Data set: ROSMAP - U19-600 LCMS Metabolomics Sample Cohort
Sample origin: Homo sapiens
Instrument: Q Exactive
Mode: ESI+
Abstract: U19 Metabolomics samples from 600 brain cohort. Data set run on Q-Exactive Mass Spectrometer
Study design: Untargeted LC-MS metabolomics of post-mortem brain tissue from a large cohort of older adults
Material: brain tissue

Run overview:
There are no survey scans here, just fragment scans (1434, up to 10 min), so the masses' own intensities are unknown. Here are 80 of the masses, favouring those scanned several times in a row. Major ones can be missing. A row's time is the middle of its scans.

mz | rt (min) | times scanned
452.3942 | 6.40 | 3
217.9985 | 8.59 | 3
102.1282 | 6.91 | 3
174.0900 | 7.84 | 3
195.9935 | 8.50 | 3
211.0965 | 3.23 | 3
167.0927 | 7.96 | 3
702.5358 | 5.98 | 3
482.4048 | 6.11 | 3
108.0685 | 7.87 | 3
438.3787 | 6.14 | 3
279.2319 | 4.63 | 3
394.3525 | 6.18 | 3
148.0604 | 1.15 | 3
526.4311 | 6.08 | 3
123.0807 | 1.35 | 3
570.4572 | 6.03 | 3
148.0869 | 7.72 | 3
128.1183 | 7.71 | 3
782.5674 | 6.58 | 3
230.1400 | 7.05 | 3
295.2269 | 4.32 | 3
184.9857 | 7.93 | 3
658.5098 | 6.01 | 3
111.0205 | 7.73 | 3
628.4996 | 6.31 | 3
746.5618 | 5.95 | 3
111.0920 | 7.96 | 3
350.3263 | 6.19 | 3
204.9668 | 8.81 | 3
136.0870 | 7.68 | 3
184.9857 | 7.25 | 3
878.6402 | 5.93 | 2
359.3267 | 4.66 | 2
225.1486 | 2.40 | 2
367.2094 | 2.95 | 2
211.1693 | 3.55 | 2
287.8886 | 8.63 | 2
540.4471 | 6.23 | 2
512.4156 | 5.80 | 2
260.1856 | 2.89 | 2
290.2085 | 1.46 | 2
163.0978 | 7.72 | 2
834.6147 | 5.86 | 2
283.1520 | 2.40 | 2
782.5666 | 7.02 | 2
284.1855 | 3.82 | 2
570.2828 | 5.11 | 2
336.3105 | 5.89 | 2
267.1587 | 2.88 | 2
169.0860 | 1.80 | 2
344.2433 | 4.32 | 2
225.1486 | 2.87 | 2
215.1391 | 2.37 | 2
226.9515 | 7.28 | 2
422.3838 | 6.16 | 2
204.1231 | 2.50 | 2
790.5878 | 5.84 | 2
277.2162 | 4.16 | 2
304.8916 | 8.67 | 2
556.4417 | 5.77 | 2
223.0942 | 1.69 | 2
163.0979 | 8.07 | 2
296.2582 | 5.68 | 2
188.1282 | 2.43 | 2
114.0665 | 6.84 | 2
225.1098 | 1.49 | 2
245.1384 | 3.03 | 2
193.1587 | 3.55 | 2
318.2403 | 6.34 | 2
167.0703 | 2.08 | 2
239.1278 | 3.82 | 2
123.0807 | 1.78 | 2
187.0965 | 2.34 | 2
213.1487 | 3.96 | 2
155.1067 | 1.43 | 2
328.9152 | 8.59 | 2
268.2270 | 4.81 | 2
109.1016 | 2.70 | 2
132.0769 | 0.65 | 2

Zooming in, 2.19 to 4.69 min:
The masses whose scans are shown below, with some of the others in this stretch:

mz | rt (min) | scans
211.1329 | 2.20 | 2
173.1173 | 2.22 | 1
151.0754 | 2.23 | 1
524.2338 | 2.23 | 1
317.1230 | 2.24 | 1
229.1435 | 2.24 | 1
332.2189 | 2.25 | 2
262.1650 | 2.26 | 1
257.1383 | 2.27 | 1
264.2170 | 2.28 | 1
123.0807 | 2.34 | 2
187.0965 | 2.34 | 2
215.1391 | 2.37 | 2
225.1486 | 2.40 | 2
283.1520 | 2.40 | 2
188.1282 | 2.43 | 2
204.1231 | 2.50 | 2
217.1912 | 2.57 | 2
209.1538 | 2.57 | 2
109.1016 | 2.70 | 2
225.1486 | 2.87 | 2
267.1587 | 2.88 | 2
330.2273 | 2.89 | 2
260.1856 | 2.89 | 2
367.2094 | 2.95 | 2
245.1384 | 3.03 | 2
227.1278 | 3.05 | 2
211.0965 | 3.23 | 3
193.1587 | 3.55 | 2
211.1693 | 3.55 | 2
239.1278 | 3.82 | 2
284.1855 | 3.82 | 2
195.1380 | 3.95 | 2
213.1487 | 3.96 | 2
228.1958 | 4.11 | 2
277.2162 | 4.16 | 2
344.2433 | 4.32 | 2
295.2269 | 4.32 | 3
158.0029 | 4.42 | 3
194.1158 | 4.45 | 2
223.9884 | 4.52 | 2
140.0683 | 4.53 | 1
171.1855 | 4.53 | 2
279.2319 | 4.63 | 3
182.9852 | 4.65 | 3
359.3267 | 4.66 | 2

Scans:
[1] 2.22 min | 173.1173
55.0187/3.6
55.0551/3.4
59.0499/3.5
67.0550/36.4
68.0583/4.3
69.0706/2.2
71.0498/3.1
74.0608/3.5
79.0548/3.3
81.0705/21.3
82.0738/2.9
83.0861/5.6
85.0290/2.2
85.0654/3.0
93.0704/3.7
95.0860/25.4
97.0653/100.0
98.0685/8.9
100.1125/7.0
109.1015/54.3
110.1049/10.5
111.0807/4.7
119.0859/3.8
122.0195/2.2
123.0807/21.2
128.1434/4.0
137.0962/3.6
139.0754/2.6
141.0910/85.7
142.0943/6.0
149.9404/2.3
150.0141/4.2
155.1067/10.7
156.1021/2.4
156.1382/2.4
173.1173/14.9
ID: The ion is C9H17O3+.
Assigned peaks: 67.0550 C5H7+; 81.0705 C6H9+ (C3H8O3 lost); 83.0861 C6H11+ (C3H6O3 lost); 95.0860 C7H11+ (C2H6O3 lost); 97.0653 C6H9O+ (C3H8O2 lost); 109.1015 C8H13+ (CH2O2 + H2O lost); 111.0807 C7H11O+ (C2H6O2 lost); 123.0807 C8H11O+; 141.0910 C8H13O2+ (CH4O lost); 155.1067 C9H15O2+ (H2O lost); 173.1173 precursor

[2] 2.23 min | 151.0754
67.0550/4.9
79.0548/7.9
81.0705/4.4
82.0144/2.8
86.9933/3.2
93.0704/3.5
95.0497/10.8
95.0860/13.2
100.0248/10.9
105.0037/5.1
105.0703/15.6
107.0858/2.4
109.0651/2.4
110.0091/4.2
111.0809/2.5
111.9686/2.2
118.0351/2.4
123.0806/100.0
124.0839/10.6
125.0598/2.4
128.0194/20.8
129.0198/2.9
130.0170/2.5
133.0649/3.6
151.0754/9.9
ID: The ion is C9H11O2+.
Assigned peaks: 67.0550 C5H7+ (C4H4O2 lost); 79.0548 C6H7+ (C3H4O2 lost); 81.0705 C6H9+ (C3H2O2 lost); 95.0497 C6H7O+ (C3H4O lost); 95.0860 C7H11+ (C2O2 lost); 105.0703 C8H9+ (CH2O2 lost); 123.0806 C8H11O+ (CO lost); 151.0754 precursor

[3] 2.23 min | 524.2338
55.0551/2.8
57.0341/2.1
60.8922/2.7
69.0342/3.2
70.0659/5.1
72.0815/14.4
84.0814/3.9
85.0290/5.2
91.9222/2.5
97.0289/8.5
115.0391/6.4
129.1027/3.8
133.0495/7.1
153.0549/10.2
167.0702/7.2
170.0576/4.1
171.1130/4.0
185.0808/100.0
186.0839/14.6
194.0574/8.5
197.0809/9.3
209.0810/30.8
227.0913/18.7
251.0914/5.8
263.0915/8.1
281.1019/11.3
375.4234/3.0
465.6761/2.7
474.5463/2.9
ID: C22H38NO13+; most likely C22H34O13 as [M+NH4]+. No structure assigned.
Assigned peaks: 85.0290 C4H5O2+; 97.0289 C5H5O2+; 115.0391 C5H7O3+; 133.0495 C5H9O4+; 153.0549 C8H9O3+; 167.0702 C9H11O3+; 185.0808 C9H13O4+; 197.0809 C10H13O4+; 209.0810 C11H13O4+; 227.0913 C11H15O5+; 251.0914 C13H15O5+; 263.0915 C14H15O5+; 281.1019 C14H17O6+

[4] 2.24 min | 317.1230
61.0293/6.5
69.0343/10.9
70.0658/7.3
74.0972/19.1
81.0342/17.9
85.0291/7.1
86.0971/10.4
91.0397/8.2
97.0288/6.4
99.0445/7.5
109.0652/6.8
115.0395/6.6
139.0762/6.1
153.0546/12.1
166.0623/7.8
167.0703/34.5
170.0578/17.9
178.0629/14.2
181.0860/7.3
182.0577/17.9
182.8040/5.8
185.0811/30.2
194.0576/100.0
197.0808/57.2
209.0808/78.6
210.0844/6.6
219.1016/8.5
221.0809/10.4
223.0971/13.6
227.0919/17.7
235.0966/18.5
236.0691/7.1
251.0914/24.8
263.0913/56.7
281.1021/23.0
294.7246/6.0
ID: Formula C14H20O8 ([M+H]+), rings plus double bonds: 5. No structure assigned.
Assigned peaks: 61.0293 C2H5O2+; 69.0343 C4H5O+; 81.0342 C5H5O+; 85.0291 C4H5O2+; 91.0397 C3H7O3+; 97.0288 C5H5O2+; 99.0445 C5H7O2+; 109.0652 C7H9O+; 115.0395 C5H7O3+; 139.0762 C8H11O2+; 153.0546 C8H9O3+; 167.0703 C9H11O3+; 170.0578 C8H10O4+•; 178.0629 C10H10O3+•; 181.0860 C10H13O3+; 182.0577 C9H10O4+•; 185.0811 C9H13O4+; 194.0576 C10H10O4+•; 197.0808 C10H13O4+; 209.0808 C11H13O4+; 219.1016 C13H15O3+; 221.0809 C12H13O4+; 223.0971 C12H15O4+ (C2H6O4 lost); 227.0919 C11H15O5+ (C3H6O3 lost); 235.0966 C13H15O4+; 251.0914 C13H15O5+; 263.0913 C14H15O5+ (3 H2O lost); 281.1021 C14H17O6+ (2 H2O lost)

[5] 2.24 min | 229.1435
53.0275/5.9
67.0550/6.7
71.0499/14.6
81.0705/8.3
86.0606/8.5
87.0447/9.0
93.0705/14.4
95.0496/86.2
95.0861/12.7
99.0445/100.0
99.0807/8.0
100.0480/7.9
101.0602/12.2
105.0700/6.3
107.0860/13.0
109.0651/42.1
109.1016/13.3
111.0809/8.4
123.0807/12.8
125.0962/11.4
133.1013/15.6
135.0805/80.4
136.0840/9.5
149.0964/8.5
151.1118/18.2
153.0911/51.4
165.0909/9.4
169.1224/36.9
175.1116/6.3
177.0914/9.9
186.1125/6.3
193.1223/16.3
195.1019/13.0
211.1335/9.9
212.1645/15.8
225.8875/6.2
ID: C12H21O4+; most likely C12H20O4 as [M+H]+. No structure assigned.
Assigned peaks: 67.0550 C5H7+; 71.0499 C4H7O+; 81.0705 C6H9+; 87.0447 C4H7O2+; 93.0705 C7H9+; 95.0496 C6H7O+; 95.0861 C7H11+; 99.0445 C5H7O2+; 99.0807 C6H11O+; 101.0602 C5H9O2+; 105.0700 C8H9+; 107.0860 C8H11+; 109.0651 C7H9O+; 109.1016 C8H13+; 111.0809 C7H11O+; 123.0807 C8H11O+; 125.0962 C8H13O+; 133.1013 C10H13+; 135.0805 C9H11O+; 149.0964 C10H13O+; 151.1118 C10H15O+ (C2H6O3 lost); 153.0911 C9H13O2+ (C3H8O2 lost); 165.0909 C10H13O2+; 169.1224 C10H17O2+ (C2H4O2 lost); 175.1116 C12H15O+ (3 H2O lost); 177.0914 C11H13O2+; 193.1223 C12H17O2+ (2 H2O lost); 195.1019 C11H15O3+; 211.1335 C12H19O3+ (H2O lost)

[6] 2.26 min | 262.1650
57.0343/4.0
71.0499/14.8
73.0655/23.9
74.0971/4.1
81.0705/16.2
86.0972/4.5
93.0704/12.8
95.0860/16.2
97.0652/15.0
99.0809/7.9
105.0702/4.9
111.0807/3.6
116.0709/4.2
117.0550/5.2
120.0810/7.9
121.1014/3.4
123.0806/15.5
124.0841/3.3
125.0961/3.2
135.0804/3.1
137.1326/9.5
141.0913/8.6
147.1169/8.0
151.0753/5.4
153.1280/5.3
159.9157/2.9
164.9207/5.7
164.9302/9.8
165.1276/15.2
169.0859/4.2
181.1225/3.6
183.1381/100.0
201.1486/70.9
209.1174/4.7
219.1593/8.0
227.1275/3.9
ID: C12H24NO5+; most likely C12H20O5 as [M+NH4]+. No structure assigned.
Assigned peaks: 57.0343 C3H5O+; 71.0499 C4H7O+; 73.0655 C4H9O+; 81.0705 C6H9+; 93.0704 C7H9+; 95.0860 C7H11+; 97.0652 C6H9O+; 99.0809 C6H11O+; 105.0702 C8H9+; 117.0550 C5H9O3+; 123.0806 C8H11O+; 137.1326 C10H17+; 141.0913 C8H13O2+; 147.1169 C11H15+; 151.0753 C9H11O2+; 153.1280 C10H17O+; 165.1276 C11H17O+; 169.0859 C9H13O3+; 183.1381 C11H19O2+ (CH5NO3 lost); 201.1486 C11H21O3+ (CH3NO2 lost); 209.1174 C12H17O3+ (2 H2O + NH3 lost); 219.1593 C11H23O4+ (HNCO lost)

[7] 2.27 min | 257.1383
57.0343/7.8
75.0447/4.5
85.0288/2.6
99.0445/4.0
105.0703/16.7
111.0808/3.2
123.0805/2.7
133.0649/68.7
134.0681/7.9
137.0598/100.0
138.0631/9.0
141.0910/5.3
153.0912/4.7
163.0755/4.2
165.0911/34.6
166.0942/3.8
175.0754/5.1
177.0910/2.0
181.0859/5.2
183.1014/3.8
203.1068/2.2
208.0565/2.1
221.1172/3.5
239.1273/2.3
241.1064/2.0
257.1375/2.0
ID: C13H21O5+; most likely C13H20O5 as [M+H]+. No structure assigned.
Candidates for C13H20O5 [M+H]+, with the chance of each: 2-[4-(3-Hydroxypropyl)-2-methoxyphenoxy]-1,3-propanediol, COc1cc(CCCO)ccc1OC(CO)CO: 18%; none of these: 82%
Assigned peaks: 57.0343 C3H5O+; 75.0447 C3H7O2+; 105.0703 C8H9+; 133.0649 C9H9O+; 137.0598 C8H9O2+; 141.0910 C8H13O2+; 153.0912 C9H13O2+; 163.0755 C10H11O2+; 165.0911 C10H13O2+ (C3H8O3 lost); 175.0754 C11H11O2+; 181.0859 C10H13O3+ (C3H8O2 lost); 257.1375 precursor

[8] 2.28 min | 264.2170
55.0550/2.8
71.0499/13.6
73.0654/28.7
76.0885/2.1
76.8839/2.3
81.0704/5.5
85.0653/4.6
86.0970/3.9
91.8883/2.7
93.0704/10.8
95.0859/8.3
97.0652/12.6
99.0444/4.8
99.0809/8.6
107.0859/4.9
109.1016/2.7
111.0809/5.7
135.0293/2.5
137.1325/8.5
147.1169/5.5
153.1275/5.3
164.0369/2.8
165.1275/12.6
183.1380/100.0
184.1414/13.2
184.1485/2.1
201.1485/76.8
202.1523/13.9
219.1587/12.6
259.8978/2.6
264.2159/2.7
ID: The ion is C13H30NO4+.
Assigned peaks: 71.0499 C4H7O+; 73.0654 C4H9O+; 81.0704 C6H9+; 85.0653 C5H9O+; 93.0704 C7H9+; 95.0859 C7H11+; 97.0652 C6H9O+; 99.0444 C5H7O2+; 99.0809 C6H11O+; 107.0859 C8H11+; 111.0809 C7H11O+; 137.1325 C10H17+; 147.1169 C11H15+; 153.1275 C10H17O+; 165.1275 C11H17O+; 183.1380 C11H19O2+; 201.1485 C11H21O3+; 219.1587 C11H23O4+ (C2H7N lost); 264.2159 precursor

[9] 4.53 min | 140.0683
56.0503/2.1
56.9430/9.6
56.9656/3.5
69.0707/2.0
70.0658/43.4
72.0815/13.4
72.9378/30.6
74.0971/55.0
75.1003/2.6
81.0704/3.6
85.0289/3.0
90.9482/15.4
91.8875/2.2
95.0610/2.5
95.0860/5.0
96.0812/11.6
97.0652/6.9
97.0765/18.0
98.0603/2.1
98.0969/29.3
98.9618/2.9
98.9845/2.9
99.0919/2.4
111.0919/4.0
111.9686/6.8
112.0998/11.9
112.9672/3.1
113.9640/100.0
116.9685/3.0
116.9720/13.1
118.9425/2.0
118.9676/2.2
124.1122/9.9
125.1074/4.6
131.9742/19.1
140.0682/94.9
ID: Ion formula probably C5H11NNaO2+. The call may need more than this one scan. Some main peaks are unassigned, so the spectrum may be mixed.

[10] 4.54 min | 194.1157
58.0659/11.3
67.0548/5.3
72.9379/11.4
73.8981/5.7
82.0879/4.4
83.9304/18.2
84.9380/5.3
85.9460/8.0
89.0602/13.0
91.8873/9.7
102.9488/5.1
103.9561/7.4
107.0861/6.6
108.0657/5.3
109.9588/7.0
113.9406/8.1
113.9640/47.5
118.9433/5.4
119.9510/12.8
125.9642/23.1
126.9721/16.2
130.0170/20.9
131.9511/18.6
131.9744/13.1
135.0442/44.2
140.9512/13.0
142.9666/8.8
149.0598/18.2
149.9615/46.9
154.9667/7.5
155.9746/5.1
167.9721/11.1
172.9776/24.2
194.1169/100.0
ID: Reads as inorganic or metal-containing ion. This scan alone may not settle the call.

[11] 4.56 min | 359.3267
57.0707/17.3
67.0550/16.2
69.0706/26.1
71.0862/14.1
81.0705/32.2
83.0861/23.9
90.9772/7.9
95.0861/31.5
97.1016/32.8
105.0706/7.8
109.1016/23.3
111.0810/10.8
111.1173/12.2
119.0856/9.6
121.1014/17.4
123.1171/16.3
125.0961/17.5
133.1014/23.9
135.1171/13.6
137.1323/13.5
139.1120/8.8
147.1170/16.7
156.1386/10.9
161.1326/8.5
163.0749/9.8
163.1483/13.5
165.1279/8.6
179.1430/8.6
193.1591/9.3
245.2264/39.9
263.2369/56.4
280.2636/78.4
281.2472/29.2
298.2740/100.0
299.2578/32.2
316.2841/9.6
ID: Ion formula probably C20H43N2O3+. The call may need more than this one scan.
Assigned peaks: 57.0707 C4H9+; 67.0550 C5H7+; 69.0706 C5H9+; 71.0862 C5H11+; 81.0705 C6H9+; 83.0861 C6H11+; 95.0861 C7H11+; 97.1016 C7H13+; 105.0706 C8H9+; 109.1016 C8H13+; 111.0810 C7H11O+; 111.1173 C8H15+; 119.0856 C9H11+; 121.1014 C9H13+; 123.1171 C9H15+; 125.0961 C8H13O+; 133.1014 C10H13+; 135.1171 C10H15+; 137.1323 C10H17+; 139.1120 C9H15O+; 147.1170 C11H15+; 156.1386 C9H18NO+; 161.1326 C12H17+; 163.1483 C12H19+; 165.1279 C11H17O+; 179.1430 C12H19O+; 193.1591 C13H21O+; 245.2264 C18H29+; 263.2369 C18H31O+; 280.2636 C18H34NO+; 298.2740 C18H36NO2+ (C2H7NO lost)

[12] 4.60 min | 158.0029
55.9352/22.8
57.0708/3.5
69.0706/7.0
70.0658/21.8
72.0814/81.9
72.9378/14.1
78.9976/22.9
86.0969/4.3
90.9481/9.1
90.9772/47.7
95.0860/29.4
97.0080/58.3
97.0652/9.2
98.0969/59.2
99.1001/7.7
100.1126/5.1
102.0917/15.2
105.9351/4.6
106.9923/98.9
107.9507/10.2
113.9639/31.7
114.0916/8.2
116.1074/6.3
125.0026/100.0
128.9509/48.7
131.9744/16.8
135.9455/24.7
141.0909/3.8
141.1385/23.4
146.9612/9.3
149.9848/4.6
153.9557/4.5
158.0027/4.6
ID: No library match. No formula scored well.

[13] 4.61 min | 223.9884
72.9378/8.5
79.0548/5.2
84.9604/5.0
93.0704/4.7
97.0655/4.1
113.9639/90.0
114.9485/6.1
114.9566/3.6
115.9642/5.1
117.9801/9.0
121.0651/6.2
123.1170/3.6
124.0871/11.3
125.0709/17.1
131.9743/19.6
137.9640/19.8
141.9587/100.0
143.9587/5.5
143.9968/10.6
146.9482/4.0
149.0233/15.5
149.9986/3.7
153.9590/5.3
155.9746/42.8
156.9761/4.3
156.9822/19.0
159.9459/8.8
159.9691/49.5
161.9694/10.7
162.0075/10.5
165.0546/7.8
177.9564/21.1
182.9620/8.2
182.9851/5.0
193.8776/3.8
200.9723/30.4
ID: Reads as inorganic or metal-containing ion.

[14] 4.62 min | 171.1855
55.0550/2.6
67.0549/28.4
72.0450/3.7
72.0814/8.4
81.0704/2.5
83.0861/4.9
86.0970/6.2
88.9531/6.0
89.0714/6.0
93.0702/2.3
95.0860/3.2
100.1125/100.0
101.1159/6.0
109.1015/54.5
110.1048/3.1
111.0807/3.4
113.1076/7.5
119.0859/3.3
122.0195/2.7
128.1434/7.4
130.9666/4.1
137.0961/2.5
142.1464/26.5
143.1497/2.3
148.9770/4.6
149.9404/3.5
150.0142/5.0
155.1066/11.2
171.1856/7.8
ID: C10H23N2+; most likely C10H22N2 as [M+H]+. No structure assigned.
Assigned peaks: 67.0549 C5H7+; 72.0814 C4H10N+ (C6H13N lost); 83.0861 C6H11+ (C4H12N2 lost); 86.0970 C5H12N+ (C5H11N lost); 100.1125 C6H14N+ (C4H9N lost); 113.1076 C6H13N2+ (C4H10 lost); 128.1434 C8H18N+ (C2H5N lost); 171.1856 precursor

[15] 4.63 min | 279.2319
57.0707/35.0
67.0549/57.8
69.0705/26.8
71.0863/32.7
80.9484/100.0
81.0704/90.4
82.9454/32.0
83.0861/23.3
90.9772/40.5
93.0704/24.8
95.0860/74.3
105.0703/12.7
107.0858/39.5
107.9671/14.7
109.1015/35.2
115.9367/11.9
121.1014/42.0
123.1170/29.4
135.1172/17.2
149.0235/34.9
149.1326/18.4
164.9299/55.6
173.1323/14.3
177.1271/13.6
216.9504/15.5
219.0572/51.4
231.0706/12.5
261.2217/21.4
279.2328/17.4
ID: The ion is C18H31O2+.
Assigned peaks: 57.0707 C4H9+; 67.0549 C5H7+; 69.0705 C5H9+; 71.0863 C5H11+; 81.0704 C6H9+; 83.0861 C6H11+; 93.0704 C7H9+; 95.0860 C7H11+; 105.0703 C8H9+; 107.0858 C8H11+; 109.1015 C8H13+; 121.1014 C9H13+; 123.1170 C9H15+; 135.1172 C10H15+; 149.1326 C11H17+; 177.1271 C12H17O+; 261.2217 C18H29O+ (H2O lost); 279.2328 precursor

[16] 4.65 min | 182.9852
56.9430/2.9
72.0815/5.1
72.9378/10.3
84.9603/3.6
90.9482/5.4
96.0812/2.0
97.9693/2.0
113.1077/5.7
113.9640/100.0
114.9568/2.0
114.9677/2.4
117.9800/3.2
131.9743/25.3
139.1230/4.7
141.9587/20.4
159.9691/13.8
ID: Reads as inorganic or metal-containing ion.

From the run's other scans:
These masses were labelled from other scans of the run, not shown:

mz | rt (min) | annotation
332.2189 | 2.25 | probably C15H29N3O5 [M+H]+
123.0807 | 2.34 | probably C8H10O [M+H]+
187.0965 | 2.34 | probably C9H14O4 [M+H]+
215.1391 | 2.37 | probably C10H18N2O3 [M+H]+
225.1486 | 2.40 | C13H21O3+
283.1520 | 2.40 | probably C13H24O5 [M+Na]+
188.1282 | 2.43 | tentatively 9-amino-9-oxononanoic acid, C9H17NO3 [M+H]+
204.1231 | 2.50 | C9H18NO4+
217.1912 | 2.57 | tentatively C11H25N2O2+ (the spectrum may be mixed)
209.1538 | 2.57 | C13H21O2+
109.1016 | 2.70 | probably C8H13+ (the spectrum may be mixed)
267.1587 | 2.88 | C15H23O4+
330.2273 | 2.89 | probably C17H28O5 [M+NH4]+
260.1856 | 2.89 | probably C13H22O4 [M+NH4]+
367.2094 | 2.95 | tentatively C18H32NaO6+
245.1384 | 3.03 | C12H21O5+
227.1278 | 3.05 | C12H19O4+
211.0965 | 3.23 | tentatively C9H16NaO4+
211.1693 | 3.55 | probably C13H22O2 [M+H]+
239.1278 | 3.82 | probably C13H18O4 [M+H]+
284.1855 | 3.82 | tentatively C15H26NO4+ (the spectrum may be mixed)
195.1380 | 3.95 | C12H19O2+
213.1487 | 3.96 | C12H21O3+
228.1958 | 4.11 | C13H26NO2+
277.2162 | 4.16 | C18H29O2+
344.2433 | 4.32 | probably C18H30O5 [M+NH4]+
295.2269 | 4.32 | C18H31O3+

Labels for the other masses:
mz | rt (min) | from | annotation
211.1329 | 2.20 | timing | probably [M+H-H2O]+ of the molecule that gives 229.1435 (C12H20O4)
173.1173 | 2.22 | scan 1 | C9H17O3+
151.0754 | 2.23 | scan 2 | C9H11O2+
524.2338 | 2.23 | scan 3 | probably C22H34O13 [M+NH4]+
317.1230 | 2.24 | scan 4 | probably C14H20O8 [M+H]+
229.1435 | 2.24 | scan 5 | probably C12H20O4 [M+H]+
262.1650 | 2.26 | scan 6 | probably C12H20O5 [M+NH4]+
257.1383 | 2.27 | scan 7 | probably C13H20O5 [M+H]+
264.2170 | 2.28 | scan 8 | C13H30NO4+
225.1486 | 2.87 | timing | probably [M+H-H2O]+ of the molecule that gives 260.1856 (C13H22O4)
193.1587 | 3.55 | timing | probably [M+H-H2O]+ of the molecule that gives 211.1693 (C13H22O2)
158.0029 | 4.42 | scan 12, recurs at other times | not assigned (perhaps background, or a peak's tail)
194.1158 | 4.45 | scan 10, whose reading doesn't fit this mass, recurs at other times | not assigned (perhaps background, or a peak's tail)
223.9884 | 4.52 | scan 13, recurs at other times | probably an inorganic or metal-containing ion (perhaps background, or a peak's tail)
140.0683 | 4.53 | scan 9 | tentatively C5H11NNaO2+ (the spectrum may be mixed)
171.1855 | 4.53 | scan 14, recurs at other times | probably C10H22N2 [M+H]+ (perhaps background, or a peak's tail)
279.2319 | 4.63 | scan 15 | C18H31O2+
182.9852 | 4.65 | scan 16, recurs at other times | probably an inorganic or metal-containing ion (perhaps background, or a peak's tail)
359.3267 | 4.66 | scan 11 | tentatively C20H43N2O3+

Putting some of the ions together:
- At 2.24 min, 2 masses probably come from one molecule, C12H20O4: 229.1435 [M+H]+ and 211.1329 [M+H-H2O]+.
- At 2.89 min, 2 masses probably come from one molecule, C13H22O4: 260.1856 [M+NH4]+ and 225.1486 [M+H-H2O]+.
- At 3.55 min, 2 masses probably come from one molecule, C13H22O2: 211.1693 [M+H]+ and 193.1587 [M+H-H2O]+.